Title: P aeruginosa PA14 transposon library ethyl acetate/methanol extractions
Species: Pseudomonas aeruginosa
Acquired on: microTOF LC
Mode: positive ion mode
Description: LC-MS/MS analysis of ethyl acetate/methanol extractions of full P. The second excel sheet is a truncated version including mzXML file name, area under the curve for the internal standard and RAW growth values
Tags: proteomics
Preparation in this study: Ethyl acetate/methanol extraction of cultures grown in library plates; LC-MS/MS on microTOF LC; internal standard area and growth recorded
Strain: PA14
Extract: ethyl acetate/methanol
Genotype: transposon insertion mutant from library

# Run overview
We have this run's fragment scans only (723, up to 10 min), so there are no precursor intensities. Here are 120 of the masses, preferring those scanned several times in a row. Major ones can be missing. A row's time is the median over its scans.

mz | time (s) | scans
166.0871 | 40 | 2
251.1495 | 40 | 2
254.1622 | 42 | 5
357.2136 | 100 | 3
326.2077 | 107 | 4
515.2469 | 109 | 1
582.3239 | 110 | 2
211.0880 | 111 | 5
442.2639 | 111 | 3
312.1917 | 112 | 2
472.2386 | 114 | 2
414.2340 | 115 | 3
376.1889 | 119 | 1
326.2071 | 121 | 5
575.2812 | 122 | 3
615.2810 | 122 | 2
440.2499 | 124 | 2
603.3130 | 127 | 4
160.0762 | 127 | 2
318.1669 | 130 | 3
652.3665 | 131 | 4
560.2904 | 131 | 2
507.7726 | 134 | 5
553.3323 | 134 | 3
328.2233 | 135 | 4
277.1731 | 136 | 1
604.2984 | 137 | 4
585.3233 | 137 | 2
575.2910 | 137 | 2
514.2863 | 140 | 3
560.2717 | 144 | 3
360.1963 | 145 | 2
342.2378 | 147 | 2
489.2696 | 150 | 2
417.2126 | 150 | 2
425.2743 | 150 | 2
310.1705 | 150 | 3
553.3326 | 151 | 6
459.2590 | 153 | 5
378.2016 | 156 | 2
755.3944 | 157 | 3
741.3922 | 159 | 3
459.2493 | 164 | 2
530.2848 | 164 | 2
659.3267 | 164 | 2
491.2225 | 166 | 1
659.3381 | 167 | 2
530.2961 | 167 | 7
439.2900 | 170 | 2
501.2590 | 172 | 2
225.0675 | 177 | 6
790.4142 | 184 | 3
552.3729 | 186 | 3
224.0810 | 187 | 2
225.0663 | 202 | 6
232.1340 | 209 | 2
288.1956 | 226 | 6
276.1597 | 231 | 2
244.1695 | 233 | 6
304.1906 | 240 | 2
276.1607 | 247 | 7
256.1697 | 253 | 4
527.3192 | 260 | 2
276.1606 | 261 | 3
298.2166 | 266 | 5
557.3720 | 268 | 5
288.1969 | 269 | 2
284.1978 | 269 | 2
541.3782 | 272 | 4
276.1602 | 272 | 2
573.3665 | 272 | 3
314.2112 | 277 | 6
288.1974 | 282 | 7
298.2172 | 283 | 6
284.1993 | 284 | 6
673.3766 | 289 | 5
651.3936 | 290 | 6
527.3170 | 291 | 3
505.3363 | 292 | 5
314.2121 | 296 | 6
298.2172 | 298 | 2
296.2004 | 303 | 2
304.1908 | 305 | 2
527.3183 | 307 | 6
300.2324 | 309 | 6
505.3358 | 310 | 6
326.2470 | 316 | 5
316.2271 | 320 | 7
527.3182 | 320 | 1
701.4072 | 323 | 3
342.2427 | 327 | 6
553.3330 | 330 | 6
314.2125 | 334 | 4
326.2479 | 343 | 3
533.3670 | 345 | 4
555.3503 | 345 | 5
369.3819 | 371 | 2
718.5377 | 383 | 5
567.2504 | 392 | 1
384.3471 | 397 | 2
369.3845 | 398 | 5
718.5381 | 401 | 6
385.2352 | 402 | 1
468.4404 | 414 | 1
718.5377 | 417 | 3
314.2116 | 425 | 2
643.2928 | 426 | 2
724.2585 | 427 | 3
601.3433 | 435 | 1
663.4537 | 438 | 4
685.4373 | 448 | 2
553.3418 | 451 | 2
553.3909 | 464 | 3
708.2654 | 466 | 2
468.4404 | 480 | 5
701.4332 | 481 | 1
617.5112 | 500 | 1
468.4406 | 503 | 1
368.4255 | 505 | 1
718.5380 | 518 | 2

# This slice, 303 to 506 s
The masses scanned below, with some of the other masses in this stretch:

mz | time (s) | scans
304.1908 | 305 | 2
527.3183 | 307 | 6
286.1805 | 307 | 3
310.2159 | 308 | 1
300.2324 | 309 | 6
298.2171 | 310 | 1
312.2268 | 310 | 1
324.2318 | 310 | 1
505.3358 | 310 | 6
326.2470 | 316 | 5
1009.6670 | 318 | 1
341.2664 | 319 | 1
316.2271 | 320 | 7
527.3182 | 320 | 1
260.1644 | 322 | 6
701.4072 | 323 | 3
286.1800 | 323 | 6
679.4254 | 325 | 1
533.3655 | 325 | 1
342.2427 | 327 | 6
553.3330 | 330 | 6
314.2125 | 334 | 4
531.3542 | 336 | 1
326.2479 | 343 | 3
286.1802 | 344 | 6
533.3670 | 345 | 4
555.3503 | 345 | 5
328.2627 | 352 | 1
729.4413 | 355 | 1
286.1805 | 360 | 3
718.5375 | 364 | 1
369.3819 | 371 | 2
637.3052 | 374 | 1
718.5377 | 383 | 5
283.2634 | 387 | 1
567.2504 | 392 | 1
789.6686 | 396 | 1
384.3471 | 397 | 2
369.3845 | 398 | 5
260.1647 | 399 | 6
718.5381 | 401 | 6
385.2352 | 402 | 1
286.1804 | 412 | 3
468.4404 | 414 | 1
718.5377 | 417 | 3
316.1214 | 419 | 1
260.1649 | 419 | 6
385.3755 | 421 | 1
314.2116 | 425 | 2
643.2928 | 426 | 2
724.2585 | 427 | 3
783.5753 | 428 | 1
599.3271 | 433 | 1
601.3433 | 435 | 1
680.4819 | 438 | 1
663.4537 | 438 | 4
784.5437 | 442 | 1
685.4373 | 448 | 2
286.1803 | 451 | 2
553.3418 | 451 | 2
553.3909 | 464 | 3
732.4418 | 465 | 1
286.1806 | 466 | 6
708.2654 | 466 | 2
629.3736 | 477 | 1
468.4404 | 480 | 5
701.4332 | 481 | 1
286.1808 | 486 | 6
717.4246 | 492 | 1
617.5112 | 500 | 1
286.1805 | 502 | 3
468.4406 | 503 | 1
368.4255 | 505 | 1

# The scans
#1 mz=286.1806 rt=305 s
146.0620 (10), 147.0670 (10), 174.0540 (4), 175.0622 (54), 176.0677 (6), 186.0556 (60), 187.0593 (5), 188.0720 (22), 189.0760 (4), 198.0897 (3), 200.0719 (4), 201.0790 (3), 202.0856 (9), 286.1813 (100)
C18H24NO2+; most likely C18H23NO2 as [M+H]+. No structure assigned.
Annotated peaks: 174.0540 C10H8NO2+; 186.0556 C11H8NO2+; 188.0720 C11H10NO2+ loss of C7H14; 198.0897 C13H12NO+ loss of C5H12O; 200.0719 C12H10NO2+ loss of C6H14; 202.0856 C12H12NO2+ loss of C6H12; 286.1813 precursor

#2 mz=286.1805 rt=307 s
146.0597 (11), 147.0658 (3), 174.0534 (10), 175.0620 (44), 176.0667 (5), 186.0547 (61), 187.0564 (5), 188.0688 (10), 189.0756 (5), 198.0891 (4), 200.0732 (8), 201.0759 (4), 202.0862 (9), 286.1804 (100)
C18H24NO2+; most likely C18H23NO2 as [M+H]+. No structure assigned.
Annotated peaks: 146.0597 C9H8NO+; 174.0534 C10H8NO2+; 186.0547 C11H8NO2+; 188.0688 C11H10NO2+ loss of C7H14; 198.0891 C13H12NO+ loss of C5H12O; 202.0862 C12H12NO2+ loss of C6H12; 286.1804 precursor

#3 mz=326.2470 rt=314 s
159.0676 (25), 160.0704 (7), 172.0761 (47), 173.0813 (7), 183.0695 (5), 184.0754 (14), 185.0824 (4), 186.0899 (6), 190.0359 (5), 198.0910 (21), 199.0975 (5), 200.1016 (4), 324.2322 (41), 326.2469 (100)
C22H32NO+; most likely C22H31NO as [M+H]+. No structure assigned.
Annotated peaks: 172.0761 C11H10NO+; 184.0754 C12H10NO+; 186.0899 C12H12NO+; 198.0910 C13H12NO+; 326.2469 precursor

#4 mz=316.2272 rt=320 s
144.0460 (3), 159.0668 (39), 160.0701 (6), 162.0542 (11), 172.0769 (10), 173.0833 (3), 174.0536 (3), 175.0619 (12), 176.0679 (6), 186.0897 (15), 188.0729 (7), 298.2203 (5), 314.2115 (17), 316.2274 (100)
C20H30NO2+; most likely C20H29NO2 as [M+H]+. No structure assigned.
Candidates for C20H29NO2 [M+H]+, with the chance of each: CCCCCCCCCCCc1cc(O)c2ccccc2[n+]1[O-] (in silico) (13%); not listed (87%)
Annotated peaks: 144.0460 C9H6NO+; 162.0542 C9H8NO2+; 172.0769 C11H10NO+; 174.0536 C10H8NO2+; 186.0897 C12H12NO+; 316.2274 precursor

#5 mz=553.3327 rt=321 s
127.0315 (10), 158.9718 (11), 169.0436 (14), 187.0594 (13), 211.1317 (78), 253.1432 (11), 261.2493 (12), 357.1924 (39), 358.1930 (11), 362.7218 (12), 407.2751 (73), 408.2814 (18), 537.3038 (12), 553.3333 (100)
C28H50NaO9+; most likely C28H50O9 as [M+Na]+. No structure assigned. Class: Fatty Acyls.
Candidates for C28H50O9 [M+Na]+, with the chance of each: CCCCCCC=CCC(CC(=O)OC(CCCCCCC)CC(=O)O)OC1OC(C)C(O)C(O)C1O (12%); CCCCCCCC=CC(CC(=O)O)OC(=O)CC(CCCCCCC)OC1OC(C)C(O)C(O)C1O (in silico) (11%); not listed (77%)
Annotated peaks: 407.2751 C22H40NaO5+; 537.3038 C27H46NaO9+ loss of CH4; 553.3333 precursor

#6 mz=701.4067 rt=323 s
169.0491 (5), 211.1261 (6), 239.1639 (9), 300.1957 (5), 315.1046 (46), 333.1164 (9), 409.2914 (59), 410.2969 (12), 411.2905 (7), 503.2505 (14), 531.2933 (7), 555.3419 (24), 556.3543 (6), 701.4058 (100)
Ion formula probably C34H62NaO13+. A better scan would help confirm this.
Annotated peaks: 411.2905 C20H43O8+; 555.3419 C26H51O12+; 701.4058 precursor

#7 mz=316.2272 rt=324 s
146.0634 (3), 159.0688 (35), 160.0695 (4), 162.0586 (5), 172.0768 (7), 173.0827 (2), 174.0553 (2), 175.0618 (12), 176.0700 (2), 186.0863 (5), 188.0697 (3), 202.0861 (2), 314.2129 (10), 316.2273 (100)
C20H30NO2+; most likely C20H29NO2 as [M+H]+. No structure assigned. Class: Quinolines and derivatives.
Candidates for C20H29NO2 [M+H]+, with the chance of each: 1-hydroxy-2-undecylquinolin-4-one, CCCCCCCCCCCc1cc(=O)c2ccccc2n1O (50%); 3-hydroxy-2-undecyl-1H-quinolin-4-one, CCCCCCCCCCCc1[nH]c2ccccc2c(=O)c1O (7%); 2-decyl-1-hydroxy-3-methylquinolin-4-one, CCCCCCCCCCc1c(C)c(=O)c2ccccc2n1O (4%); not listed (39%)
Annotated peaks: 172.0768 C11H10NO+; 174.0553 C10H8NO2+; 176.0700 C10H10NO2+; 188.0697 C11H10NO2+; 202.0861 C12H12NO2+; 316.2273 precursor

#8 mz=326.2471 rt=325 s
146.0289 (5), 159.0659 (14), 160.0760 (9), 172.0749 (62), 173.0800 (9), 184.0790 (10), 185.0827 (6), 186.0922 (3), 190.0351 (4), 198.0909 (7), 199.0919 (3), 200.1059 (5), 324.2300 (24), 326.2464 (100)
C22H32NO+; most likely C22H31NO as [M+H]+. No structure assigned.
Annotated peaks: 160.0760 C10H10NO+; 172.0749 C11H10NO+; 186.0922 C12H12NO+; 198.0909 C13H12NO+; 200.1059 C13H14NO+; 326.2464 precursor

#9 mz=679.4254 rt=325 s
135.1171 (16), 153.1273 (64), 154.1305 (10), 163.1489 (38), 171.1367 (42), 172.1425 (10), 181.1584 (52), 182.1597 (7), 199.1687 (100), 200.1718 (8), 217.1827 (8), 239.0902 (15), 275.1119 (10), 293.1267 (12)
[M+H]+ of C34H62O13; a weak lead is CCCCCCCCCC(CC(=O)OC(CCCCCCC)CC(=O)O)OC1OC(C)C(O)C(O)C1OC1OC(C)C(O)C(O)C1O or something close to it.
Candidates for C34H62O13 [M+H]+, with the chance of each: CCCCCCCCCC(CC(=O)OC(CCCCCCC)CC(=O)O)OC1OC(C)C(O)C(O)C1OC1OC(C)C(O)C(O)C1O (18%); CCCCCCCCCC(CC(=O)O)OC(=O)CC(CCCCCCC)OC1OC(C)C(O)C(O)C1OC1OC(C)C(O)C(O)C1O (14%); not listed (68%)
Annotated peaks: 135.1171 C10H15+; 153.1273 C10H17O+; 163.1489 C12H19+; 171.1367 C10H19O2+; 181.1584 C12H21O+; 199.1687 C12H23O2+; 239.0902 C12H15O5+; 275.1119 C12H19O7+

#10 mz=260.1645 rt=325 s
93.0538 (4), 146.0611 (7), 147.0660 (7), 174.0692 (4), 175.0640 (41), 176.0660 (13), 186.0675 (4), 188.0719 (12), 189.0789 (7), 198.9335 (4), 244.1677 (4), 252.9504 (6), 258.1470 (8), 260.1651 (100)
C16H22NO2+; most likely C16H21NO2 as [M+H]+. No structure assigned.
Candidates for C16H21NO2 [M+H]+, with the chance of each: 2-heptyl-3-hydroxy-4(1H)-Quinolone, CCCCCCCc1nc2ccccc2c(O)c1O (24%); not listed (76%)
Annotated peaks: 146.0611 C9H8NO+; 188.0719 C11H10NO2+ loss of C5H12; 260.1651 precursor

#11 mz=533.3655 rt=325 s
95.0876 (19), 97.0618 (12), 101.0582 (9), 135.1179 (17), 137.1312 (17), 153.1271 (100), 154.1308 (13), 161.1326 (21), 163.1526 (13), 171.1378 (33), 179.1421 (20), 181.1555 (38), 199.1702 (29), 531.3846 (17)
C28H53O9+; most likely C28H52O9 as [M+H]+. No structure assigned.
Annotated peaks: 101.0582 C5H9O2+; 135.1179 C10H15+; 137.1312 C10H17+; 153.1271 C10H17O+; 161.1326 C12H17+; 171.1378 C10H19O2+; 179.1421 C12H19O+; 199.1702 C12H23O2+

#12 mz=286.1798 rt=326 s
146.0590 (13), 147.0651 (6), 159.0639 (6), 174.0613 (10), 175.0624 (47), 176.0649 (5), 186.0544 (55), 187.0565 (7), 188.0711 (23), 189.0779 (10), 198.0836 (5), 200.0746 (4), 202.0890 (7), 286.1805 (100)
C18H24NO2+; most likely C18H23NO2 as [M+H]+. No structure assigned.
Annotated peaks: 146.0590 C9H8NO+; 186.0544 C11H8NO2+; 188.0711 C11H10NO2+ loss of C7H14; 286.1805 precursor

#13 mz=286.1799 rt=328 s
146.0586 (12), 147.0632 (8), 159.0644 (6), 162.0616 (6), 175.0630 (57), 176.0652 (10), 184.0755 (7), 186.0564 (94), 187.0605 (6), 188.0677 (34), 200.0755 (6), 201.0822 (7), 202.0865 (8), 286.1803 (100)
C18H24NO2+; most likely C18H23NO2 as [M+H]+. No structure assigned.
Annotated peaks: 146.0586 C9H8NO+; 184.0755 C12H10NO+; 186.0564 C11H8NO2+; 202.0865 C12H12NO2+ loss of C6H12; 286.1803 precursor

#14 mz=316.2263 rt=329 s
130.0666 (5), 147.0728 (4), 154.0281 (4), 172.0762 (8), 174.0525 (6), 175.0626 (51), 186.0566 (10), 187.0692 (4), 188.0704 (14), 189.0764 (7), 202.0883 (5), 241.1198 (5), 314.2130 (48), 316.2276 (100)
C20H30NO2+; most likely C20H29NO2 as [M+H]+. No structure assigned.
Candidates for C20H29NO2 [M+H]+, with the chance of each: 3-hydroxy-2-undecyl-1H-quinolin-4-one, CCCCCCCCCCCc1[nH]c2ccccc2c(=O)c1O (33%); 1-hydroxy-2-undecylquinolin-4-one, CCCCCCCCCCCc1cc(=O)c2ccccc2n1O (5%); not listed (62%)
Annotated peaks: 130.0666 C9H8N+; 172.0762 C11H10NO+; 188.0704 C11H10NO2+; 202.0883 C12H12NO2+; 316.2276 precursor

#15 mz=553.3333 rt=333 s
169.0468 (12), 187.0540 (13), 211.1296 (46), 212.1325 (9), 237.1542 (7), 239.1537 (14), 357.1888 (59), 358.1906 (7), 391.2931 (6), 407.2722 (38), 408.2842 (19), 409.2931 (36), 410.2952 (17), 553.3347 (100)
C28H50NaO9+; most likely C28H50O9 as [M+Na]+. No structure assigned.
Candidates for C28H50O9 [M+Na]+, with the chance of each: CCCCCCC=CCC(CC(=O)OC(CCCCCCC)CC(=O)O)OC1OC(C)C(O)C(O)C1O (19%); CCCCCCCC=CC(CC(=O)O)OC(=O)CC(CCCCCCC)OC1OC(C)C(O)C(O)C1O (in silico) (10%); not listed (71%)
Annotated peaks: 169.0468 C6H10NaO4+; 211.1296 C10H20NaO3+; 407.2722 C22H40NaO5+; 553.3347 precursor

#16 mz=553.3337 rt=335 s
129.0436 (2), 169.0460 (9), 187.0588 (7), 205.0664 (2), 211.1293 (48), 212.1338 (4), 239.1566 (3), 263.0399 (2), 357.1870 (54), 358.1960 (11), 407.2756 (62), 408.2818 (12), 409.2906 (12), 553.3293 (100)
C28H50NaO9+; most likely C28H50O9 as [M+Na]+. No structure assigned.
Candidates for C28H50O9 [M+Na]+, with the chance of each: CCCCCCC=CCC(CC(=O)OC(CCCCCCC)CC(=O)O)OC1OC(C)C(O)C(O)C1O (12%); CCCCCCCC=CC(CC(=O)O)OC(=O)CC(CCCCCCC)OC1OC(C)C(O)C(O)C1O (in silico) (11%); not listed (77%)
Annotated peaks: 169.0460 C6H10NaO4+; 211.1293 C10H20NaO3+; 407.2756 C22H40NaO5+; 553.3293 precursor

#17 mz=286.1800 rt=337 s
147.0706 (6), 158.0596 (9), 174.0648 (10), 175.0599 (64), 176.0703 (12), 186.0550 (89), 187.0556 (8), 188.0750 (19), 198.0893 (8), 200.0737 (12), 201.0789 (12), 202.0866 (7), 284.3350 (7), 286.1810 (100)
C18H24NO2+; most likely C18H23NO2 as [M+H]+. No structure assigned.
Annotated peaks: 158.0596 C10H8NO+; 176.0703 C10H10NO2+; 186.0550 C11H8NO2+; 198.0893 C13H12NO+ loss of C5H12O; 202.0866 C12H12NO2+ loss of C6H12; 286.1810 precursor

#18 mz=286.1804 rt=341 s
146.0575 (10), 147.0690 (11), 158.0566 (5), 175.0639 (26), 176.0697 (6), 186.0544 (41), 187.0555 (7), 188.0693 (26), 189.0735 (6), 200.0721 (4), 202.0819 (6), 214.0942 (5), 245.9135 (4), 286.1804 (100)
C18H24NO2+; most likely C18H23NO2 as [M+H]+. No structure assigned. Class: Quinolines and derivatives.
Candidates for C18H23NO2 [M+H]+, with the chance of each: 1-hydroxy-2-(non-1-en-1-yl)quinolin-4-one, CCCCCCCC=Cc1cc(=O)c2ccccc2n1O (31%); CCCCCCCC=Cc1[nH]c2ccccc2c(=O)c1O (in silico) (12%); not listed (57%)
Annotated peaks: 186.0544 C11H8NO2+; 188.0693 C11H10NO2+ loss of C7H14; 200.0721 C12H10NO2+ loss of C6H14

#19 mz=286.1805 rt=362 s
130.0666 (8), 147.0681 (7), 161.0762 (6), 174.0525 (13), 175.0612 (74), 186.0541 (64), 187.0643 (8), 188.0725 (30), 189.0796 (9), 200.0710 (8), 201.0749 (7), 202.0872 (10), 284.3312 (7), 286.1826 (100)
C18H24NO2+; most likely C18H23NO2 as [M+H]+. No structure assigned. Class: Quinolines and derivatives.
Annotated peaks: 130.0666 C9H8N+; 186.0541 C11H8NO2+; 188.0725 C11H10NO2+ loss of C7H14; 200.0710 C12H10NO2+ loss of C6H14; 202.0872 C12H12NO2+ loss of C6H12; 286.1826 precursor

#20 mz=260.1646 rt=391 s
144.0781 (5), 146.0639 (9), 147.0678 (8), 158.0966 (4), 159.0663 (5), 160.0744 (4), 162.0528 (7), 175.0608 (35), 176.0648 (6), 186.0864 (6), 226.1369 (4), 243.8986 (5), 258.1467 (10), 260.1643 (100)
C16H22NO2+; most likely C16H21NO2 as [M+H]+. No structure assigned.
Candidates for C16H21NO2 [M+H]+, with the chance of each: 2-heptyl-3-hydroxy-4(1H)-Quinolone, CCCCCCCc1nc2ccccc2c(O)c1O (26%); 2-heptyl-3-hydroxy-3H-quinolin-4-one, CCCCCCCC1=Nc2ccccc2C(=O)C1O (4%); not listed (70%)
Annotated peaks: 158.0966 C11H12N+; 160.0744 C10H10NO+; 260.1643 precursor

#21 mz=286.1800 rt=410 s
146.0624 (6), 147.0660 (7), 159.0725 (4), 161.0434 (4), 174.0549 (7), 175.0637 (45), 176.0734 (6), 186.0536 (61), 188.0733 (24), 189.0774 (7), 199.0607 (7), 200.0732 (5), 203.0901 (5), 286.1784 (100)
C18H24NO2+; most likely C18H23NO2 as [M+H]+. No structure assigned. Class: Quinolines and derivatives.
Annotated peaks: 174.0549 C10H8NO2+; 186.0536 C11H8NO2+; 286.1784 precursor

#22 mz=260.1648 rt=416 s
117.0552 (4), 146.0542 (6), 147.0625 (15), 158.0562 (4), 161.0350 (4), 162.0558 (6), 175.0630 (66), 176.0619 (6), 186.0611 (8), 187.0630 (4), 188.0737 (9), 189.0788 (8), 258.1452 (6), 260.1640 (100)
C16H22NO2+; most likely C16H21NO2 as [M+H]+. No structure assigned.
Candidates for C16H21NO2 [M+H]+, with the chance of each: 2-heptyl-3-hydroxy-4(1H)-Quinolone, CCCCCCCc1nc2ccccc2c(O)c1O (22%); not listed (78%)
Annotated peaks: 162.0558 C9H8NO2+ loss of C7H14; 260.1640 precursor

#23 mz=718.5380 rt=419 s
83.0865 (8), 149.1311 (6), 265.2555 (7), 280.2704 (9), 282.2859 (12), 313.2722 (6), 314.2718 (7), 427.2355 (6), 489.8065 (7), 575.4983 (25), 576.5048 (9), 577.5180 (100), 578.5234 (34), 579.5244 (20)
C39H77NO8P+; most likely C39H76NO8P as [M+H]+. No structure assigned.
Annotated peaks: 83.0865 C6H11+; 149.1311 C11H17+; 265.2555 C18H33O+; 313.2722 C19H37O3+; 314.2718 C18H36NO3+; 577.5180 C37H69O4+

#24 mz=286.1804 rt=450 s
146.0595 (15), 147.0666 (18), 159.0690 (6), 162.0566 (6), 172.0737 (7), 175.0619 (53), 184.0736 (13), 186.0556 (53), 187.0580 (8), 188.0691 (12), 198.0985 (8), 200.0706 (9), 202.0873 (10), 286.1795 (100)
C18H24NO2+; most likely C18H23NO2 as [M+H]+. No structure assigned.
Annotated peaks: 146.0595 C9H8NO+; 162.0566 C9H8NO2+; 172.0737 C11H10NO+; 186.0556 C11H8NO2+; 188.0691 C11H10NO2+ loss of C7H14; 200.0706 C12H10NO2+ loss of C6H14; 202.0873 C12H12NO2+ loss of C6H12; 286.1795 precursor

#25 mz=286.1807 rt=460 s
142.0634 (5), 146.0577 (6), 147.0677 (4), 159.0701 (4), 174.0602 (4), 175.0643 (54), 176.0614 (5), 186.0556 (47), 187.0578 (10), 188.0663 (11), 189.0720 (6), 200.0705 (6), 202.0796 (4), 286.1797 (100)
C18H24NO2+; most likely C18H23NO2 as [M+H]+. No structure assigned.
Candidates for C18H23NO2 [M+H]+, with the chance of each: 1-hydroxy-2-(non-1-en-1-yl)quinolin-4-one, CCCCCCCC=Cc1cc(=O)c2ccccc2n1O (31%); CCCCCCCC=Cc1[nH]c2ccccc2c(=O)c1O (in silico) (12%); not listed (57%)
Annotated peaks: 142.0634 C10H8N+; 186.0556 C11H8NO2+; 200.0705 C12H10NO2+ loss of C6H14; 286.1797 precursor

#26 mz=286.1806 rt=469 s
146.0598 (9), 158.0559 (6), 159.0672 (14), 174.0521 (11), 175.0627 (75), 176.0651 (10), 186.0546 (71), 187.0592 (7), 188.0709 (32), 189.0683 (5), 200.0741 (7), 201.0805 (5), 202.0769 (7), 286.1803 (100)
C18H24NO2+; most likely C18H23NO2 as [M+H]+. No structure assigned.
Annotated peaks: 146.0598 C9H8NO+; 186.0546 C11H8NO2+; 188.0709 C11H10NO2+ loss of C7H14; 286.1803 precursor

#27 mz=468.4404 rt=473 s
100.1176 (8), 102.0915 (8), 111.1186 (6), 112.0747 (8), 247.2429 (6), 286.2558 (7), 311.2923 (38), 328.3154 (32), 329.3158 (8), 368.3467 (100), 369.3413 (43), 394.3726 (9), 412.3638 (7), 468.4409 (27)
Composition C29H58NO3+; not identified further.
Annotated peaks: 102.0915 C5H12NO+; 111.1186 C8H15+; 112.0747 C6H10NO+; 247.2429 C18H31+; 311.2923 C20H39O2+; 468.4409 precursor

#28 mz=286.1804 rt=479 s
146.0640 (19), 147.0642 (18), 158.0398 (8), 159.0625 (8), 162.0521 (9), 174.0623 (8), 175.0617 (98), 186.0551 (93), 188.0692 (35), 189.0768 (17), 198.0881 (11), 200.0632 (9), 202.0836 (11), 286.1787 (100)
C18H24NO2+; most likely C18H23NO2 as [M+H]+. No structure assigned.
Annotated peaks: 186.0551 C11H8NO2+; 188.0692 C11H10NO2+ loss of C7H14; 286.1787 precursor

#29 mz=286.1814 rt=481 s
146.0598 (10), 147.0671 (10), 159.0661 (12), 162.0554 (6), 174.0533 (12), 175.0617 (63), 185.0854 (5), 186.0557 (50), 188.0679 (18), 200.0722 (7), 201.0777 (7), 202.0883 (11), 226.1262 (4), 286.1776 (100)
C18H24NO2+; most likely C18H23NO2 as [M+H]+. No structure assigned.
Annotated peaks: 146.0598 C9H8NO+; 162.0554 C9H8NO2+; 174.0533 C10H8NO2+; 186.0557 C11H8NO2+; 200.0722 C12H10NO2+ loss of C6H14; 202.0883 C12H12NO2+ loss of C6H12; 286.1776 precursor

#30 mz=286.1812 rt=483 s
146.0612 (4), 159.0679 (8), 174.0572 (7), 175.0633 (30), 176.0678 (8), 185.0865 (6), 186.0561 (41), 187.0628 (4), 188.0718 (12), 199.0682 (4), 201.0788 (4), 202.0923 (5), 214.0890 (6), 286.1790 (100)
C18H24NO2+; most likely C18H23NO2 as [M+H]+. No structure assigned.
Candidates for C18H23NO2 [M+H]+, with the chance of each: 1-hydroxy-2-(non-1-en-1-yl)quinolin-4-one, CCCCCCCC=Cc1cc(=O)c2ccccc2n1O (25%); CCCCCCCC=Cc1[nH]c2ccccc2c(=O)c1O (in silico) (11%); not listed (64%)
Annotated peaks: 146.0612 C9H8NO+; 186.0561 C11H8NO2+; 188.0718 C11H10NO2+ loss of C7H14; 286.1790 precursor

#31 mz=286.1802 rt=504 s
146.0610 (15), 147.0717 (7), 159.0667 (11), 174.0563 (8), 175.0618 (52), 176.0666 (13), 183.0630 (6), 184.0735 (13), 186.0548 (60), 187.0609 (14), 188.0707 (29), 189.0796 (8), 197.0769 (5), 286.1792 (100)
C18H24NO2+; most likely C18H23NO2 as [M+H]+. No structure assigned.
Annotated peaks: 146.0610 C9H8NO+; 174.0563 C10H8NO2+; 186.0548 C11H8NO2+; 188.0707 C11H10NO2+ loss of C7H14; 286.1792 precursor

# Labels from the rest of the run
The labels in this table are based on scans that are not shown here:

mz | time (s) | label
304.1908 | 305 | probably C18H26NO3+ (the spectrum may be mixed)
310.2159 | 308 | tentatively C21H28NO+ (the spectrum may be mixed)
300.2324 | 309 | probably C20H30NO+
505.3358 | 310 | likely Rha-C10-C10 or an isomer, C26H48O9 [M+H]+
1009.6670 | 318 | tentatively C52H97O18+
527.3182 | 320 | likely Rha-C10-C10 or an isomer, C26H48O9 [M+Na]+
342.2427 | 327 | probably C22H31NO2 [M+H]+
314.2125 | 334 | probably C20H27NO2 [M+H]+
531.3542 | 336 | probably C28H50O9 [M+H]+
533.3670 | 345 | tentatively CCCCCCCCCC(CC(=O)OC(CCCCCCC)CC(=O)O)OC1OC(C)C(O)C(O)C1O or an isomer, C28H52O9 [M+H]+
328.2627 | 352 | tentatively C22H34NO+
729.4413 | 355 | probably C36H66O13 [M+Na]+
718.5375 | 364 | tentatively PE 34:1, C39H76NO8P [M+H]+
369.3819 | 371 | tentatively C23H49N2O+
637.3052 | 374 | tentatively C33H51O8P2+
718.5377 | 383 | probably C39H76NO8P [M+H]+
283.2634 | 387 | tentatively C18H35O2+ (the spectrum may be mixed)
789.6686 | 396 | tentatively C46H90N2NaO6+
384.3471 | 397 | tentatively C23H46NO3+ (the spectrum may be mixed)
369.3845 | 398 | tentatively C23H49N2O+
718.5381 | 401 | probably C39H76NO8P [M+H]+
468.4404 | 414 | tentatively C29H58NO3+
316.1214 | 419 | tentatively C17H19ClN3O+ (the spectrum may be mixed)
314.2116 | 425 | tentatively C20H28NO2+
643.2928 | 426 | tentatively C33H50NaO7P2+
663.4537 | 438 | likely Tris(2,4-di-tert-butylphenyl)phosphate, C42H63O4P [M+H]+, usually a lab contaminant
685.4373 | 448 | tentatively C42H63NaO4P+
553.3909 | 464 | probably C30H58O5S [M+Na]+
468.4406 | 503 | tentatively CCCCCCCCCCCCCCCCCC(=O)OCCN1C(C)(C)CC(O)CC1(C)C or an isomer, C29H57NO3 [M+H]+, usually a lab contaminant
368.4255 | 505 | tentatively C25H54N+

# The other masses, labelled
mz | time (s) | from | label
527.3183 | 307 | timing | probably [M+Na]+ of the molecule that gives 505.3358 (likely Rha-C10-C10 or an isomer)
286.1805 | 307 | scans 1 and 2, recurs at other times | probably C18H23NO2 [M+H]+ (perhaps background, or a peak's tail)
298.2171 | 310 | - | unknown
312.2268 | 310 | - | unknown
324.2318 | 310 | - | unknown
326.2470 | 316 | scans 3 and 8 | probably C22H31NO [M+H]+
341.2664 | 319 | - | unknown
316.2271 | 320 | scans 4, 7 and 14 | probably C20H29NO2 [M+H]+
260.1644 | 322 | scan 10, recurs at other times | probably C16H21NO2 [M+H]+ (perhaps background, or a peak's tail)
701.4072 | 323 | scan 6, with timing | probably [M+Na]+ of the molecule that gives 679.4254 (C34H62O13)
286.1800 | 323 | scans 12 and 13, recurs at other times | probably C18H23NO2 [M+H]+ (perhaps background, or a peak's tail)
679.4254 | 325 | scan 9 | tentatively CCCCCCCCCC(CC(=O)OC(CCCCCCC)CC(=O)O)OC1OC(C)C(O)C(O)C1OC1OC(C)C(O)C(O)C1O or an isomer, C34H62O13 [M+H]+
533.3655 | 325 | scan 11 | probably C28H52O9 [M+H]+
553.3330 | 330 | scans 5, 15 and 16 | probably C28H50O9 [M+Na]+
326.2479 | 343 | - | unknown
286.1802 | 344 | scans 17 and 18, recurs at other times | probably C18H23NO2 [M+H]+ (perhaps background, or a peak's tail)
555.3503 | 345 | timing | probably [M+Na]+ of the molecule that gives 533.3670 (C28H52O9)
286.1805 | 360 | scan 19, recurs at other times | probably C18H23NO2 [M+H]+ (perhaps background, or a peak's tail)
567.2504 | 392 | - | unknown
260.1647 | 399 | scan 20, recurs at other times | probably C16H21NO2 [M+H]+ (perhaps background, or a peak's tail)
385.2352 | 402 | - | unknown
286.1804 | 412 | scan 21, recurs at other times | probably C18H23NO2 [M+H]+ (perhaps background, or a peak's tail)
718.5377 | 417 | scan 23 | probably C39H76NO8P [M+H]+
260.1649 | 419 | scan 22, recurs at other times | probably C16H21NO2 [M+H]+ (perhaps background, or a peak's tail)
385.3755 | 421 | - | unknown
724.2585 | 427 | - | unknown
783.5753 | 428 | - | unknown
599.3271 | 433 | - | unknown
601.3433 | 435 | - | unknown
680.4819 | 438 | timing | probably [M+NH4]+ of the molecule that gives 663.4537 (likely Tris(2,4-di-tert-butylphenyl)phosphate), usually a lab contaminant
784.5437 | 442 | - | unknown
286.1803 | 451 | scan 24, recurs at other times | probably C18H23NO2 [M+H]+ (perhaps background, or a peak's tail)
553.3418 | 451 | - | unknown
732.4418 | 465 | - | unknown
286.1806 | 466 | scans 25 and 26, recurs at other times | probably C18H23NO2 [M+H]+ (perhaps background, or a peak's tail)
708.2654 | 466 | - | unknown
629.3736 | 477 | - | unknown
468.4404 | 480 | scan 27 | C29H58NO3+
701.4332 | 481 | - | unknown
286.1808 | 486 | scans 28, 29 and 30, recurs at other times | probably C18H23NO2 [M+H]+ (perhaps background, or a peak's tail)
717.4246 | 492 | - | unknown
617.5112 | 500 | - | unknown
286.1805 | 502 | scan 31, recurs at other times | probably C18H23NO2 [M+H]+ (perhaps background, or a peak's tail)

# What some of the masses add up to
- At 310 s, 2 masses probably come from one molecule, likely Rha-C10-C10 or an isomer (C26H48O9): 505.3358 [M+H]+ and 527.3183 [M+Na]+.
- At 325 s, 2 masses probably come from one molecule, tentatively CCCCCCCCCC(CC(=O)OC(CCCCCCC)CC(=O)O)OC1OC(C)C(O)C(O)C1OC1OC(C)C(O)C(O)C1O or an isomer (C34H62O13): 679.4254 [M+H]+ and 701.4072 [M+Na]+.
- At 345 s, 2 masses probably come from one molecule, tentatively CCCCCCCCCC(CC(=O)OC(CCCCCCC)CC(=O)O)OC1OC(C)C(O)C(O)C1O or an isomer (C28H52O9): 533.3670 [M+H]+ and 555.3503 [M+Na]+.
- At 438 s, 2 masses probably come from one molecule, likely Tris(2,4-di-tert-butylphenyl)phosphate (C42H63O4P), usually a lab contaminant: 663.4537 [M+H]+ and 680.4819 [M+NH4]+.